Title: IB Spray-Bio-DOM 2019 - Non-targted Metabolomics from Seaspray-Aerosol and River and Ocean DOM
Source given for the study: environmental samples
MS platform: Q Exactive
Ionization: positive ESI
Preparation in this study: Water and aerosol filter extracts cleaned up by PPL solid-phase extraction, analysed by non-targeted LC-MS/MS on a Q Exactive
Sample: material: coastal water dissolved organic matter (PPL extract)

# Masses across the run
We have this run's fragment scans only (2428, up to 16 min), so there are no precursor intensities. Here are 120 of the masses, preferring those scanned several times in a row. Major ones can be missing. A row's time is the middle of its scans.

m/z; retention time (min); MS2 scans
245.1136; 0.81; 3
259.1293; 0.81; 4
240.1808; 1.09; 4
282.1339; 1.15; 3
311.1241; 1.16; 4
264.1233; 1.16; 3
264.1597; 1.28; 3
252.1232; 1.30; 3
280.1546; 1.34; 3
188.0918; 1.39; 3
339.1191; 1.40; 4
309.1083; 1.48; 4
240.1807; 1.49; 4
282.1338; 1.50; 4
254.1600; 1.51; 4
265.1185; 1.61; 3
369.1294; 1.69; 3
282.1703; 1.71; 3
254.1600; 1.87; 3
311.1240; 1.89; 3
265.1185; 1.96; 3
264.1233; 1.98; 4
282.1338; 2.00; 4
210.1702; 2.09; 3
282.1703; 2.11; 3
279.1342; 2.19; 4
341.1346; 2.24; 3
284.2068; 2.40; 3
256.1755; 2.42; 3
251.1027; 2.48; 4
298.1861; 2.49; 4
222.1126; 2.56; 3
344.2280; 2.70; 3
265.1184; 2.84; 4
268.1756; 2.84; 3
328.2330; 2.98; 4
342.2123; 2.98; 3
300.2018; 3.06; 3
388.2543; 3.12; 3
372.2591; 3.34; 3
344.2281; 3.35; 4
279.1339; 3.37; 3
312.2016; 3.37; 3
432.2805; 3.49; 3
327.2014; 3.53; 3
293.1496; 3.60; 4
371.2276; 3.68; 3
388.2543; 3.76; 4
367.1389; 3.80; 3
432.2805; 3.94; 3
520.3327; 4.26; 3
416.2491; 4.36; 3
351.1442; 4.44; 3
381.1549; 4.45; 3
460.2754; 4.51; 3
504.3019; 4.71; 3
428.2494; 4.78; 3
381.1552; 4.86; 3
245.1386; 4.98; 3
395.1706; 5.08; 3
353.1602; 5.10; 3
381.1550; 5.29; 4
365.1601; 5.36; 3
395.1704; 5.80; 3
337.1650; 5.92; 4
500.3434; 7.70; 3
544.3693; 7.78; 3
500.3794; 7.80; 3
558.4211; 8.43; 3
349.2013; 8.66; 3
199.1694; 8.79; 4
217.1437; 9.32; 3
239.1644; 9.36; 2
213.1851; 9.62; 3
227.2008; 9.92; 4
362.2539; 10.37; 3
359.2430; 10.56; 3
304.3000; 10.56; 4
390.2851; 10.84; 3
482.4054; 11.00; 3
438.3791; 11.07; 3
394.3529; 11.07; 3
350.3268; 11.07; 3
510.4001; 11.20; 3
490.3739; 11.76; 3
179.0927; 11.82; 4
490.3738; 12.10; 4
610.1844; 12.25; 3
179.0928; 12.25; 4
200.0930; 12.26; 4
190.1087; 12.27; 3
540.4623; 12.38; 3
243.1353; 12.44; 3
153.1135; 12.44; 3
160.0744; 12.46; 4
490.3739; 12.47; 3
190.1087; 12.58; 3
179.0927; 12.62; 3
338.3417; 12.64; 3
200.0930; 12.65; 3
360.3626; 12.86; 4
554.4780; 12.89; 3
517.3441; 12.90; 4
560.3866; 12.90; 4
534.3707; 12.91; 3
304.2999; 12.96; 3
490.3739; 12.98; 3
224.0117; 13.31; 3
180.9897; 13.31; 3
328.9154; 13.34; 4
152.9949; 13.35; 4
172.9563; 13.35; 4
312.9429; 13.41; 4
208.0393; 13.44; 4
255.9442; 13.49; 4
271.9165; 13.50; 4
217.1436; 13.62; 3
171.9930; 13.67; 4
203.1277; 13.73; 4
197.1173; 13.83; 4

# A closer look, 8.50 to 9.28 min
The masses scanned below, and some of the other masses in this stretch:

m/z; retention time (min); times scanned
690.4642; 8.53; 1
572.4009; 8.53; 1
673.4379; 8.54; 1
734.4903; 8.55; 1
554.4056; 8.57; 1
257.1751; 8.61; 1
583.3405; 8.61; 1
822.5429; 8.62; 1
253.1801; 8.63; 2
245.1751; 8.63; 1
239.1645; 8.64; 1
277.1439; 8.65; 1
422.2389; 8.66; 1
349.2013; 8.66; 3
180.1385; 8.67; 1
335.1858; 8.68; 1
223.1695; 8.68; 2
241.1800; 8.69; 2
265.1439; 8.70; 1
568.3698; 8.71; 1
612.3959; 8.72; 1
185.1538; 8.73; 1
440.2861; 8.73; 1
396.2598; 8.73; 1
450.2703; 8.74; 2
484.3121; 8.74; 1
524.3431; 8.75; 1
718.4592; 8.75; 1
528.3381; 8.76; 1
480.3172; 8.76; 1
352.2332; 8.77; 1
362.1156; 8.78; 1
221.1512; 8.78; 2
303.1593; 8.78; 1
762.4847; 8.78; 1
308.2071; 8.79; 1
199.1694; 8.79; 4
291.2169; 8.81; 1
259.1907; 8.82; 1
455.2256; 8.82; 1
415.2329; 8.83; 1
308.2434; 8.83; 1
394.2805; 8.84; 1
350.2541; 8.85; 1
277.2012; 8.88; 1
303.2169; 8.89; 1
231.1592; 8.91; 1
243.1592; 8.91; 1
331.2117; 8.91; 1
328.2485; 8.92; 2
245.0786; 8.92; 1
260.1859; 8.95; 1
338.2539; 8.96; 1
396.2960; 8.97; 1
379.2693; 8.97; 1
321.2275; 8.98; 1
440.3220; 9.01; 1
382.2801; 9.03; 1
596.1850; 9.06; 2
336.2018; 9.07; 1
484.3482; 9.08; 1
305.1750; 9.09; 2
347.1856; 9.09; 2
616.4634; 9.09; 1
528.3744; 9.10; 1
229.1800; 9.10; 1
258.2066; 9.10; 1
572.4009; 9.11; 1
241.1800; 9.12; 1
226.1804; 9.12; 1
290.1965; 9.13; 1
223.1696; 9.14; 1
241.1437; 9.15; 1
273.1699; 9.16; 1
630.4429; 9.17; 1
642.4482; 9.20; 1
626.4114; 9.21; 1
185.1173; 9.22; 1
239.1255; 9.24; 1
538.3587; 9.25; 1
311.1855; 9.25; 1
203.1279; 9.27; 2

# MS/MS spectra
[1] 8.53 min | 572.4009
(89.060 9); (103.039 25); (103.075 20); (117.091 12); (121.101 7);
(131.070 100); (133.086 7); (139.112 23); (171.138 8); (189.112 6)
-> Ion C27H58NO11+, likely [M+NH4]+ of C27H54O11; structure open. Likely class: Organooxygen compounds.
Peaks:
- 89.060: C4H9O2+
- 103.039: C4H7O3+
- 103.075: C5H11O2+
- 117.091: C6H13O2+
- 121.101: C9H13+
- 131.070: C6H11O3+
- 139.112: C9H15O+
- 171.138: C10H19O2+
- 189.112: C9H17O4+
Chance of each structure for C27H54O11 [M+NH4]+:
- CC(O)COC(C)COC(C)COC(C)COC(C)COC(C)COC(C)COC(C)COC(C)C(=O)O (in silico) (21%)
- CC(O)COC(C)COC(C)COC(C)C(=O)OC(C)COC(C)COC(C)COC(C)COC(C)CO (6%)
- CC(O)COC(C)COC(C)COC(C)COC(C)COC(C)COC(C)COC(C)COCCC(=O)O (4%)
- not listed (69%)

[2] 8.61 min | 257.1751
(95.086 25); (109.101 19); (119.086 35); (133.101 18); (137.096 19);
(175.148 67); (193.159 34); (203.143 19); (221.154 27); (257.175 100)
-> A weak lead: FA 14:2;O2, C14H24O4, [M+H]+.
Peaks:
- 95.086: C7H11+
- 109.101: C8H13+
- 119.086: C9H11+
- 137.096: C9H13O+
- 175.148: C13H19+
- 193.159: C13H21O+
- 203.143: C14H19O+
- 221.154: C14H21O2+
- 257.175: C14H25O4+ precursor

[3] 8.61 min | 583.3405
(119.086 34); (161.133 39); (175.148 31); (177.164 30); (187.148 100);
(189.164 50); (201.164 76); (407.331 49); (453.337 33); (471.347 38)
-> By mass alone: 161.133 C12H17+, 119.086 C9H11+. Ranked ion formulas (unconfirmed): C31H52O8P+ 0.25. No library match.

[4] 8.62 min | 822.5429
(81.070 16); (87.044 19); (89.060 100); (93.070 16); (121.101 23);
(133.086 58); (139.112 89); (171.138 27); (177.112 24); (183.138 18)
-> By mass alone: 171.138 C10H19O2+, 139.112 C9H15O+, 121.101 C9H13+, 93.070 C7H9+, 89.060 C4H9O2+, 87.044 C4H7O2+, 81.070 C6H9+. Commonly read as 89.060 (polyethylene glycol unit), though other structures fit. No confident formula. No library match.

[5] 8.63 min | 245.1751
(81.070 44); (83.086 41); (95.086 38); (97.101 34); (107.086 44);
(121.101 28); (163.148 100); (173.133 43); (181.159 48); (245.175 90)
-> [M+H]+ of C13H24O4. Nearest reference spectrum Brassylic acid, C(=O)(O)CCCCCCCCCCCC(=O)O; the fit is partial, so an isomer is as likely. In shorthand, FA 13:1;O2. Branching and double-bond position are not determined by this spectrum. (Lipids and lipid-like molecules / Fatty Acyls).
Peaks:
- 81.070: C6H9+
- 83.086: C6H11+
- 95.086: C7H11+
- 97.101: C7H13+
- 107.086: C8H11+
- 121.101: C9H13+
- 163.148: C12H19+
- 173.133: C13H17+
- 181.159: C12H21O+
- 245.175: C13H25O4+ precursor

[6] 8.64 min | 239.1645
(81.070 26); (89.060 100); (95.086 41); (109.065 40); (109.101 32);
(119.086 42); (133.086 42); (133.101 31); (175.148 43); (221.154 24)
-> Comes out with scan 2, and the two masses fit one molecule, C14H24O4, as [M+H]+ there and [M+H-H2O]+ here. That would make the ion C14H23O3+.
Peaks:
- 81.070: C6H9+
- 95.086: C7H11+
- 109.065: C7H9O+
- 109.101: C8H13+
- 119.086: C9H11+
- 175.148: C13H19+
- 221.154: C14H21O2+

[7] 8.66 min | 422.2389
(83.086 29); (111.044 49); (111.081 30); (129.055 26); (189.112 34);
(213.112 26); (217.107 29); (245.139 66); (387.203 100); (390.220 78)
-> Mass differences fit H2O + NH3 to 387.203. By mass alone: 129.055 C6H9O3+, 111.081 C7H11O+, 111.044 C6H7O2+, 83.086 C6H11+. No confident formula. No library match.

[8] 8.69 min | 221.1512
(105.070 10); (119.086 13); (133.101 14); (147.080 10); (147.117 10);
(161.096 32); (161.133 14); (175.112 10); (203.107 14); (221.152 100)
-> Ion C12H22NaO2+, likely [M+Na]+ of C12H22O2; structure open.

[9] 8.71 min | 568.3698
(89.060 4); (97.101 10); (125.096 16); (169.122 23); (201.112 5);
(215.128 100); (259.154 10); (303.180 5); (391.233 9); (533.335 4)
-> Ion C27H54NO11+, likely [M+NH4]+ of C27H50O11; structure open.
Peaks:
- 89.060: C4H9O2+
- 97.101: C7H13+
- 125.096: C8H13O+
- 169.122: C10H17O2+
- 201.112: C10H17O4+
- 215.128: C11H19O4+
- 259.154: C13H23O5+
- 303.180: C15H27O6+
- 391.233: C19H35O8+

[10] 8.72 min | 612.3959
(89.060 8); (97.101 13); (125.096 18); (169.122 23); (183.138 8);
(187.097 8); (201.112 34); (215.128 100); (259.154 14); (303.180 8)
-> Ion C29H58NO12+, likely [M+NH4]+ of C29H54O12; structure open.
Peaks:
- 89.060: C4H9O2+
- 97.101: C7H13+
- 125.096: C8H13O+
- 169.122: C10H17O2+
- 183.138: C11H19O2+
- 187.097: C9H15O4+
- 201.112: C10H17O4+
- 215.128: C11H19O4+
- 259.154: C13H23O5+
- 303.180: C15H27O6+

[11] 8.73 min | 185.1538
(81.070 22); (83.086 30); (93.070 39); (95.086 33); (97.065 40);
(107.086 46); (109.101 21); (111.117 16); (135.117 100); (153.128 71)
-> Ion C11H21O2+, likely [M+H]+ of C11H20O2; structure open.
Peaks:
- 81.070: C6H9+
- 83.086: C6H11+
- 93.070: C7H9+
- 95.086: C7H11+
- 97.065: C6H9O+
- 107.086: C8H11+
- 109.101: C8H13+
- 111.117: C8H15+
- 135.117: C10H15+
- 153.128: C10H17O+

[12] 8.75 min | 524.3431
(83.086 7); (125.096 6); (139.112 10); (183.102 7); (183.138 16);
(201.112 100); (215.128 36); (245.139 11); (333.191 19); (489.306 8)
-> Ion C25H50NO10+, likely [M+NH4]+ of C25H46O10; structure open.
Peaks:
- 83.086: C6H11+
- 125.096: C8H13O+
- 139.112: C9H15O+
- 183.102: C10H15O3+
- 183.138: C11H19O2+
- 201.112: C10H17O4+
- 215.128: C11H19O4+
- 245.139: C12H21O5+
- 333.191: C16H29O7+
- 489.306: C25H45O9+

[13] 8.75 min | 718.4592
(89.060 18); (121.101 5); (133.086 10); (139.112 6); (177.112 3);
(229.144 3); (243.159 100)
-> Ion C33H68NO15+, likely [M+NH4]+ of C33H64O15; structure open.
Peaks:
- 89.060: C4H9O2+
- 121.101: C9H13+
- 139.112: C9H15O+
- 243.159: C13H23O4+

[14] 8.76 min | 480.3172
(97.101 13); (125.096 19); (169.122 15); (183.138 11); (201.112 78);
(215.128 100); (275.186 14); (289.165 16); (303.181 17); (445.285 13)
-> Ion C23H46NO9+, likely [M+NH4]+ of C23H42O9; structure open.
Peaks:
- 97.101: C7H13+
- 125.096: C8H13O+
- 169.122: C10H17O2+
- 183.138: C11H19O2+
- 201.112: C10H17O4+
- 215.128: C11H19O4+
- 275.186: C14H27O5+
- 289.165: C14H25O6+
- 303.181: C15H27O6+

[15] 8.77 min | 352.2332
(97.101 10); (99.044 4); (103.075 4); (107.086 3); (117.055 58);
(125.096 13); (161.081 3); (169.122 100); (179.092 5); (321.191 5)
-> Ion C16H34NO7+, likely [M+NH4]+ of C16H30O7; structure open.
Peaks:
- 97.101: C7H13+
- 99.044: C5H7O2+
- 117.055: C5H9O3+
- 125.096: C8H13O+
- 169.122: C10H17O2+
- 179.092: C7H15O5+
- 321.191: C15H29O7+

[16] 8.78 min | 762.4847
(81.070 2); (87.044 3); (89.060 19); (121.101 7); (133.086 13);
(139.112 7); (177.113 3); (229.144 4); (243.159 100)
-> Ion C35H72NO16+, likely [M+NH4]+ of C35H68O16; structure open.
Peaks:
- 89.060: C4H9O2+
- 121.101: C9H13+
- 139.112: C9H15O+
- 243.159: C13H23O4+
Chance of each structure for C35H68O16 [M+NH4]+:
- O=C(O)CCCCCCCCCC(=O)OCCOCCOCCOCCOCCOCCOCCOCCOCCOCCOCCOCCO (in silico) (19%)
- not listed (81%)

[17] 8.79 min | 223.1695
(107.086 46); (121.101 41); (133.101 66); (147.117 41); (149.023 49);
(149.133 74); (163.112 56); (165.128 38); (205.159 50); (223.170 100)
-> Ion formula C14H23O2+; adduct and structure open. Possibly formed in the source.
Peaks:
- 107.086: C8H11+
- 121.101: C9H13+
- 147.117: C11H15+
- 149.133: C11H17+
- 163.112: C11H15O+
- 165.128: C11H17O+
- 205.159: C14H21O+
- 223.170: C14H23O2+ precursor

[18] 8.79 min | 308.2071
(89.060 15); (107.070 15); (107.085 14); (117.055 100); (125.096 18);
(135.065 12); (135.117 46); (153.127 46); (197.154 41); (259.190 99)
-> Best ion formula, uncertain: C14H30NO6+.
Peaks:
- 89.060: C4H9O2+
- 107.070: C4H11O3+
- 107.085: C8H11+
- 117.055: C5H9O3+
- 125.096: C8H13O+
- 135.065: C5H11O4+
- 135.117: C10H15+
- 153.127: C10H17O+
- 197.154: C12H21O2+

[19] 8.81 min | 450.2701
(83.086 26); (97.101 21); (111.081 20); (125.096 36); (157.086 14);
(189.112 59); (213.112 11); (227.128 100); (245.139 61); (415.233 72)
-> Best ion formula, uncertain: C21H40NO9+.
Peaks:
- 83.086: C6H11+
- 97.101: C7H13+
- 111.081: C7H11O+
- 125.096: C8H13O+
- 157.086: C8H13O3+
- 189.112: C9H17O4+
- 213.112: C11H17O4+
- 227.128: C12H19O4+
- 245.139: C12H21O5+
- 415.233: C21H35O8+

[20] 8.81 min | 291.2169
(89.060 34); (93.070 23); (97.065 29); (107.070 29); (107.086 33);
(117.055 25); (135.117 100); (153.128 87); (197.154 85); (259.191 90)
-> Ion C15H31O5+, likely [M+H]+ of C15H30O5; structure open. Likely class: Fatty Acyls.
Peaks:
- 89.060: C4H9O2+
- 93.070: C7H9+
- 97.065: C6H9O+
- 107.070: C4H11O3+
- 107.086: C8H11+
- 117.055: C5H9O3+
- 135.117: C10H15+
- 153.128: C10H17O+
- 197.154: C12H21O2+
- 259.191: C14H27O4+

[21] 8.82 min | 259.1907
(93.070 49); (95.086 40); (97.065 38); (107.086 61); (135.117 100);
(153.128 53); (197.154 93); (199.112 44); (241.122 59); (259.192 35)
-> Ion formula C14H27O4+; adduct and structure open. Possibly formed in the source.
Peaks:
- 93.070: C7H9+
- 95.086: C7H11+
- 97.065: C6H9O+
- 107.086: C8H11+
- 135.117: C10H15+
- 153.128: C10H17O+
- 197.154: C12H21O2+
- 259.192: C14H27O4+ precursor

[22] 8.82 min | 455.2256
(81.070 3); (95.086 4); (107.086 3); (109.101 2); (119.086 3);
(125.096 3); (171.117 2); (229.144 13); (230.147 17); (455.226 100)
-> Ion C21H36NaO9+, likely [M+Na]+ of C21H36O9; structure open. This scan alone may not settle the call.
Peaks:
- 81.070: C6H9+
- 95.086: C7H11+
- 107.086: C8H11+
- 109.101: C8H13+
- 119.086: C9H11+
- 125.096: C8H13O+
- 171.117: C13H15+
- 229.144: C12H21O4+
- 455.226: C21H36NaO9+ precursor

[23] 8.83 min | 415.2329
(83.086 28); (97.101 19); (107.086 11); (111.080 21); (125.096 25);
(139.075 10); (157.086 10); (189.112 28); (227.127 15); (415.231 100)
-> Best ion formula, uncertain: C21H35O8+.
Peaks:
- 83.086: C6H11+
- 97.101: C7H13+
- 107.086: C8H11+
- 111.080: C7H11O+
- 125.096: C8H13O+
- 139.075: C8H11O2+
- 157.086: C8H13O3+
- 189.112: C9H17O4+
- 415.231: C21H35O8+ precursor

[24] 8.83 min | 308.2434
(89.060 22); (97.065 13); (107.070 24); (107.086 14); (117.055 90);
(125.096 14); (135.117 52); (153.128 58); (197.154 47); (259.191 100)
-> Appears at about the same time as scan 20, and the two masses fit one molecule, C15H30O5, as [M+H]+ there and [M+NH4]+ here. So this ion is probably C15H34NO5+.
Peaks:
- 89.060: C4H9O2+
- 97.065: C6H9O+
- 107.070: C4H11O3+
- 107.086: C8H11+
- 117.055: C5H9O3+
- 125.096: C8H13O+
- 135.117: C10H15+
- 153.128: C10H17O+
- 197.154: C12H21O2+
- 259.191: C14H27O4+

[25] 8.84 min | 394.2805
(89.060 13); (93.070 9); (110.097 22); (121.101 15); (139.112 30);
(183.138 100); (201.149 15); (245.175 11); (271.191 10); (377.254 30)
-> Best ion formula, uncertain: C19H40NO7+.
Peaks:
- 89.060: C4H9O2+
- 93.070: C7H9+
- 121.101: C9H13+
- 139.112: C9H15O+
- 183.138: C11H19O2+
- 201.149: C11H21O3+
- 245.175: C13H25O4+
- 377.254: C19H37O7+

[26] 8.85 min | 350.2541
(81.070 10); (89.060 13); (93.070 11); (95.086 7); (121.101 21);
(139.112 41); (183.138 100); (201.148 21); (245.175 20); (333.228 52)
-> Ion C17H36NO6+, likely [M+NH4]+ of C17H32O6; structure open.
Peaks:
- 81.070: C6H9+
- 89.060: C4H9O2+
- 93.070: C7H9+
- 95.086: C7H11+
- 121.101: C9H13+
- 139.112: C9H15O+
- 183.138: C11H19O2+
- 201.148: C11H21O3+
- 245.175: C13H25O4+
- 333.228: C17H33O6+

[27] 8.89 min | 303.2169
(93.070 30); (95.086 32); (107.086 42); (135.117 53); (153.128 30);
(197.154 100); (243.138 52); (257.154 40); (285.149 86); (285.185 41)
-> Ion C16H31O5+, likely [M+H]+ of C16H30O5; structure open.
Peaks:
- 93.070: C7H9+
- 95.086: C7H11+
- 107.086: C8H11+
- 135.117: C10H15+
- 153.128: C10H17O+
- 197.154: C12H21O2+

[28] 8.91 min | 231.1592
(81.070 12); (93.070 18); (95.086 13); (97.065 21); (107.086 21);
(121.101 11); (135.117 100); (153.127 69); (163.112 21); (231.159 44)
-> Tentatively 11-methoxy-11-oxoundecanoic acid, COC(=O)CCCCCCCCCC(=O)O or a related isomer (C12H22O4, [M+H]+).
Peaks:
- 81.070: C6H9+
- 93.070: C7H9+
- 95.086: C7H11+
- 97.065: C6H9O+
- 107.086: C8H11+
- 121.101: C9H13+
- 135.117: C10H15+
- 153.127: C10H17O+
- 163.112: C11H15O+
- 231.159: C12H23O4+ precursor
Chance of each structure for C12H22O4 [M+H]+:
- 11-methoxy-11-oxoundecanoic acid, COC(=O)CCCCCCCCCC(=O)O (16%)
- Dodecanedioic acid, O=C(O)CCCCCCCCCCC(=O)O (13%)
- not listed (71%)

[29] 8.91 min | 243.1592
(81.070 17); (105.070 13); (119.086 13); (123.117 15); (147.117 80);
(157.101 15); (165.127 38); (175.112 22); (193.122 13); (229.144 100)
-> A weak lead: FA 12:2;O2 methyl ester, C13H22O4, [M+H]+.
Peaks:
- 81.070: C6H9+
- 105.070: C8H9+
- 119.086: C9H11+
- 123.117: C9H15+
- 147.117: C11H15+
- 157.101: C12H13+
- 165.127: C11H17O+
- 175.112: C12H15O+
- 193.122: C12H17O2+
- 229.144: C12H21O4+

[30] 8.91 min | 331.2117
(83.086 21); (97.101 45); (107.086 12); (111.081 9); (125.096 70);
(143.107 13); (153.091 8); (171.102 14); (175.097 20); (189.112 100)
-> Ion C17H31O6+, likely [M+H]+ of C17H30O6; structure open.
Peaks:
- 83.086: C6H11+
- 97.101: C7H13+
- 107.086: C8H11+
- 111.081: C7H11O+
- 125.096: C8H13O+
- 143.107: C8H15O2+
- 153.091: C9H13O2+
- 171.102: C9H15O3+
- 175.097: C8H15O4+
- 189.112: C9H17O4+

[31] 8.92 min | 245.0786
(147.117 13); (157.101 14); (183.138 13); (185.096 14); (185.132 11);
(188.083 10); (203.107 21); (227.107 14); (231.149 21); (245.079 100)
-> Ion C12H14NaO4+, likely [M+Na]+ of C12H14O4; structure open.

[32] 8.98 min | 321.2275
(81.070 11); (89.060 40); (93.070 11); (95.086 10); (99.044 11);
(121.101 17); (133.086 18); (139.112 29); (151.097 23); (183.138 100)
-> Ion C16H33O6+, likely [M+H]+ of C16H32O6; structure open.
Peaks:
- 81.070: C6H9+
- 89.060: C4H9O2+
- 93.070: C7H9+
- 95.086: C7H11+
- 99.044: C5H7O2+
- 121.101: C9H13+
- 139.112: C9H15O+
- 151.097: C6H15O4+

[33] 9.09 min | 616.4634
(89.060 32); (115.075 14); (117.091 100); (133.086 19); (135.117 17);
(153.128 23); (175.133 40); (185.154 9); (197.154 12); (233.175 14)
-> [M+NH4]+ of C30H62O11; probably PPG (10), CC(O)COC(C)COC(C)COC(C)COC(C)COC(C)COC(C)COC(C)COC(C)COC(C)CO or a near isomer. Likely class: Organooxygen compounds.
Peaks:
- 89.060: C4H9O2+
- 115.075: C6H11O2+
- 117.091: C6H13O2+
- 135.117: C10H15+
- 153.128: C10H17O+
- 175.133: C9H19O3+
- 185.154: C11H21O2+
- 197.154: C12H21O2+
- 233.175: C12H25O4+
Chance of each structure for C30H62O11 [M+NH4]+:
- PPG (10), CC(O)COC(C)COC(C)COC(C)COC(C)COC(C)COC(C)COC(C)COC(C)COC(C)CO (46%)
- CC(O)COC(C)COC(C)COC(C)COC(C)COCC(C)OCC(C)OCC(C)OCC(C)OCC(C)O (5%)
- not listed (49%)

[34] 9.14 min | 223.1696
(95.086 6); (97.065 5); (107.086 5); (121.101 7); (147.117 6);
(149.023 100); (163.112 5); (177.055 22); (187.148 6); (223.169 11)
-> Ion formula C14H23O2+; adduct and structure open. Much of the strong signal is not assigned to this ion.

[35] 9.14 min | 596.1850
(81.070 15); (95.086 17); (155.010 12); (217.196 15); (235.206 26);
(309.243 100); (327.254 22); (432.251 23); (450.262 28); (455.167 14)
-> Mass differences fit C2H8NO4P to 455.167. By mass alone: 95.086 C7H11+, 81.070 C6H9+. No confident formula. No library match.

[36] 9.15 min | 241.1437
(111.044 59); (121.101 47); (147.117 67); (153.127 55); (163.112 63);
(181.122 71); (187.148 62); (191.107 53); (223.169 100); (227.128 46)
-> Ion formula C13H21O4+; adduct and structure open.
Peaks:
- 111.044: C6H7O2+
- 121.101: C9H13+
- 147.117: C11H15+
- 153.127: C10H17O+
- 163.112: C11H15O+
- 181.122: C11H17O2+
- 191.107: C12H15O2+
- 227.128: C12H19O4+

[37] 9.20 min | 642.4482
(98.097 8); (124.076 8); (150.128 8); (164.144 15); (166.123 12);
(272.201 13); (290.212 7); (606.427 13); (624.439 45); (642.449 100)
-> Best ion formula, uncertain: C37H60N3O6+.
Peaks:
- 98.097: C6H12N+
- 124.076: C7H10NO+
- 150.128: C10H16N+
- 164.144: C11H18N+
- 166.123: C10H16NO+
- 272.201: C18H26NO+
- 290.212: C18H28NO2+
- 606.427: C37H56N3O4+
- 624.439: C37H58N3O5+
- 642.449: C37H60N3O6+ precursor

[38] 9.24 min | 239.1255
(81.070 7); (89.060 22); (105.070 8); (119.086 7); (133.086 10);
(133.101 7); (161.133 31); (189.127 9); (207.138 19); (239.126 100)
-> Best ion formula, uncertain: C11H20NaO4+.
Peaks:
- 81.070: C6H9+
- 89.060: C4H9O2+
- 105.070: C8H9+
- 119.086: C9H11+
- 239.126: C11H20NaO4+ precursor

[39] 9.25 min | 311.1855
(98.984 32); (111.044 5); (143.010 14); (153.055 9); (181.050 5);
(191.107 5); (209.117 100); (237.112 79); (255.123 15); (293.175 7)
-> Ion C17H27O5+, likely [M+H]+ of C17H26O5; structure open.
Peaks:
- 111.044: C6H7O2+
- 153.055: C8H9O3+
- 181.050: C9H9O4+
- 191.107: C12H15O2+
- 209.117: C12H17O3+
- 237.112: C13H17O4+
- 255.123: C13H19O5+
- 293.175: C17H25O4+

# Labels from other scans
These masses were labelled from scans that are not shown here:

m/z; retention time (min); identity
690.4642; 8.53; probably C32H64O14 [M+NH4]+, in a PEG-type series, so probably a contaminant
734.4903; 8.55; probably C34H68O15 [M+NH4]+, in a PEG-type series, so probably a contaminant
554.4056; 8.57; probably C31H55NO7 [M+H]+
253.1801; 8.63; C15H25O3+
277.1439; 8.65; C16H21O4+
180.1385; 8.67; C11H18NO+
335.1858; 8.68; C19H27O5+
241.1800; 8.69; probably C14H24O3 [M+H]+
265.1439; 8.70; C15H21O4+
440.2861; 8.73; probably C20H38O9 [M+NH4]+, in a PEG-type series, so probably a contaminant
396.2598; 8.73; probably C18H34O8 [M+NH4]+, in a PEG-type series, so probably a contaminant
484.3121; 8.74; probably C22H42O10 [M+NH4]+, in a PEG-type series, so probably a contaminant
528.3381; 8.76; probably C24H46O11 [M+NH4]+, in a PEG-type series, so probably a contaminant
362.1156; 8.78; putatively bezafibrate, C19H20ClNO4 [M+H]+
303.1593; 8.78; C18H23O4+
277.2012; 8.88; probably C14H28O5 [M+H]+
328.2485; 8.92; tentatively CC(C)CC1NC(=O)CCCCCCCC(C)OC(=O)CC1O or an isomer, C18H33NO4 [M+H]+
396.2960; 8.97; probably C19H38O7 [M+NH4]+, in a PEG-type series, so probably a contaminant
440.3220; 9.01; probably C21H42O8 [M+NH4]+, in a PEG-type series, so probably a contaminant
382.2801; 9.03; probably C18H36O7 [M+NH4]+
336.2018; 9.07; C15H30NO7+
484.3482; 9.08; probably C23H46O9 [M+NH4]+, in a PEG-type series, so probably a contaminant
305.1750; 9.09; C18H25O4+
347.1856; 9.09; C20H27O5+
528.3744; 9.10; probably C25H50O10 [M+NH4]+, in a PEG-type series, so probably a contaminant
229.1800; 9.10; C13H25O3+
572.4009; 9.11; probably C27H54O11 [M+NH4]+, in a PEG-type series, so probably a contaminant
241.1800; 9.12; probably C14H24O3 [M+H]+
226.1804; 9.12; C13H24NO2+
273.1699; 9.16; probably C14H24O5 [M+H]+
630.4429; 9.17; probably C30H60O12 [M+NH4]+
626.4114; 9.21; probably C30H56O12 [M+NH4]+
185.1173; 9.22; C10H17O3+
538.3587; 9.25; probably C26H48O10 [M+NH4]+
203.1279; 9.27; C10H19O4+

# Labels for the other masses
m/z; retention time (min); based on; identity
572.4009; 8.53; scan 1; probably C27H54O11 [M+NH4]+
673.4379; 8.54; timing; probably [M+H]+ of the molecule that gives 690.4642 (C32H64O14), in a PEG-type series, so probably a contaminant
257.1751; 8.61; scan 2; tentatively FA 14:2;O2, C14H24O4 [M+H]+
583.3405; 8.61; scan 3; unknown
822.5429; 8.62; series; likely an ethoxylated polymer, in a series 44.026 Da apart in neutral mass
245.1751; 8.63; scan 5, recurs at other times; tentatively Brassylic acid or an isomer, C13H24O4 [M+H]+, usually a lab contaminant (perhaps background, or a peak's tail)
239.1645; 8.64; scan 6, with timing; probably [M+H-H2O]+ of the molecule that gives 257.1751 (tentatively FA 14:2;O2)
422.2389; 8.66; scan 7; unknown
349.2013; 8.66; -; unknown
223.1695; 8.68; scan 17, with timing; probably [M+H-H2O]+ of the molecule that gives 241.1800 (C14H24O3)
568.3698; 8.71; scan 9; probably C27H50O11 [M+NH4]+
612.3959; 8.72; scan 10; probably C29H54O12 [M+NH4]+
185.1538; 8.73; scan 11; probably C11H20O2 [M+H]+
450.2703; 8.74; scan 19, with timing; probably [M+NH4]+ of the molecule that gives 455.2256 (C21H36O9)
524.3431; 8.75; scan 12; probably C25H46O10 [M+NH4]+
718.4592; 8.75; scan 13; probably C33H64O15 [M+NH4]+
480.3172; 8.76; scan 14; probably C23H42O9 [M+NH4]+
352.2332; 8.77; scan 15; probably C16H30O7 [M+NH4]+, in a PEG-type series, so probably a contaminant
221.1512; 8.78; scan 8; probably C12H22O2 [M+Na]+
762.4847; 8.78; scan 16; probably C35H68O16 [M+NH4]+
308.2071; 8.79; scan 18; tentatively C14H30NO6+, in a PEG-type series, so probably a contaminant
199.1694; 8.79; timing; probably [M+H]+ of the molecule that gives 221.1512 (C12H22O2)
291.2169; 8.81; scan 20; probably C15H30O5 [M+H]+
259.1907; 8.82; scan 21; C14H27O4+
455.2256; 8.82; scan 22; probably C21H36O9 [M+Na]+
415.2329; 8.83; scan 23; tentatively C21H35O8+
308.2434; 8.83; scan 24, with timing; probably [M+NH4]+ of the molecule that gives 291.2169 (C15H30O5)
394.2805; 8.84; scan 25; tentatively C19H40NO7+
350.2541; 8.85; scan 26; probably C17H32O6 [M+NH4]+
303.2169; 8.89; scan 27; probably C16H30O5 [M+H]+
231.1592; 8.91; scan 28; tentatively 11-methoxy-11-oxoundecanoic acid or an isomer, C12H22O4 [M+H]+
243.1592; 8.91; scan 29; tentatively FA 12:2;O2 methyl ester, C13H22O4 [M+H]+
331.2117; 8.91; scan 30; probably C17H30O6 [M+H]+
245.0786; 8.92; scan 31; probably C12H14O4 [M+Na]+
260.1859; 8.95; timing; probably [M+NH4]+ of the molecule that gives 243.1592 (tentatively FA 12:2;O2 methyl ester)
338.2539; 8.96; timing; probably [M+NH4]+ of the molecule that gives 321.2275 (C16H32O6)
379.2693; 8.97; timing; probably [M+H]+ of the molecule that gives 396.2960 (C19H38O7), in a PEG-type series, so probably a contaminant
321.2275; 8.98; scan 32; probably C16H32O6 [M+H]+
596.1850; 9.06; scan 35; unknown
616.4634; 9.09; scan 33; likely PPG (10) or an isomer, C30H62O11 [M+NH4]+, usually a lab contaminant
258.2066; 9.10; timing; probably [M+NH4]+ of the molecule that gives 241.1800 (C14H24O3)
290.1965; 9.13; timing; probably [M+NH4]+ of the molecule that gives 273.1699 (C14H24O5)
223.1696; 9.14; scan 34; probably C14H23O2+ (the spectrum may be mixed)
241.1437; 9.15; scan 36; C13H21O4+
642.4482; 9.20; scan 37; tentatively C37H60N3O6+
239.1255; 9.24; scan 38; tentatively C11H20NaO4+
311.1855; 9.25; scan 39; probably C17H26O5 [M+H]+

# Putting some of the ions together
- At 8.53 min, 2 masses probably come from one molecule, C32H64O14, in a PEG-type series, so probably a contaminant: 690.4642 [M+NH4]+ and 673.4379 [M+H]+.
- At 8.61 min, 2 masses probably come from one molecule, tentatively FA 14:2;O2 (C14H24O4): 257.1751 [M+H]+ and 239.1645 [M+H-H2O]+.
- At 8.69 min, 2 masses probably come from one molecule, C14H24O3: 241.1800 [M+H]+ and 223.1695 [M+H-H2O]+.
- At 8.78 min, 2 masses probably come from one molecule, C12H22O2: 221.1512 [M+Na]+ and 199.1694 [M+H]+.
- At 8.81 min, 2 masses probably come from one molecule, C15H30O5: 291.2169 [M+H]+ and 308.2434 [M+NH4]+.
- At 8.82 min, 2 masses probably come from one molecule, C21H36O9: 455.2256 [M+Na]+ and 450.2703 [M+NH4]+.
- At 8.91 min, 2 masses probably come from one molecule, tentatively FA 12:2;O2 methyl ester (C13H22O4): 243.1592 [M+H]+ and 260.1859 [M+NH4]+.
- At 8.97 min, 2 masses probably come from one molecule, C19H38O7, in a PEG-type series, so probably a contaminant: 396.2960 [M+NH4]+ and 379.2693 [M+H]+.
- At 8.98 min, 2 masses probably come from one molecule, C16H32O6: 321.2275 [M+H]+ and 338.2539 [M+NH4]+.
- At 9.12 min, 2 masses probably come from one molecule, C14H24O3: 241.1800 [M+H]+ and 258.2066 [M+NH4]+.
- At 9.16 min, 2 masses probably come from one molecule, C14H24O5: 273.1699 [M+H]+ and 290.1965 [M+NH4]+.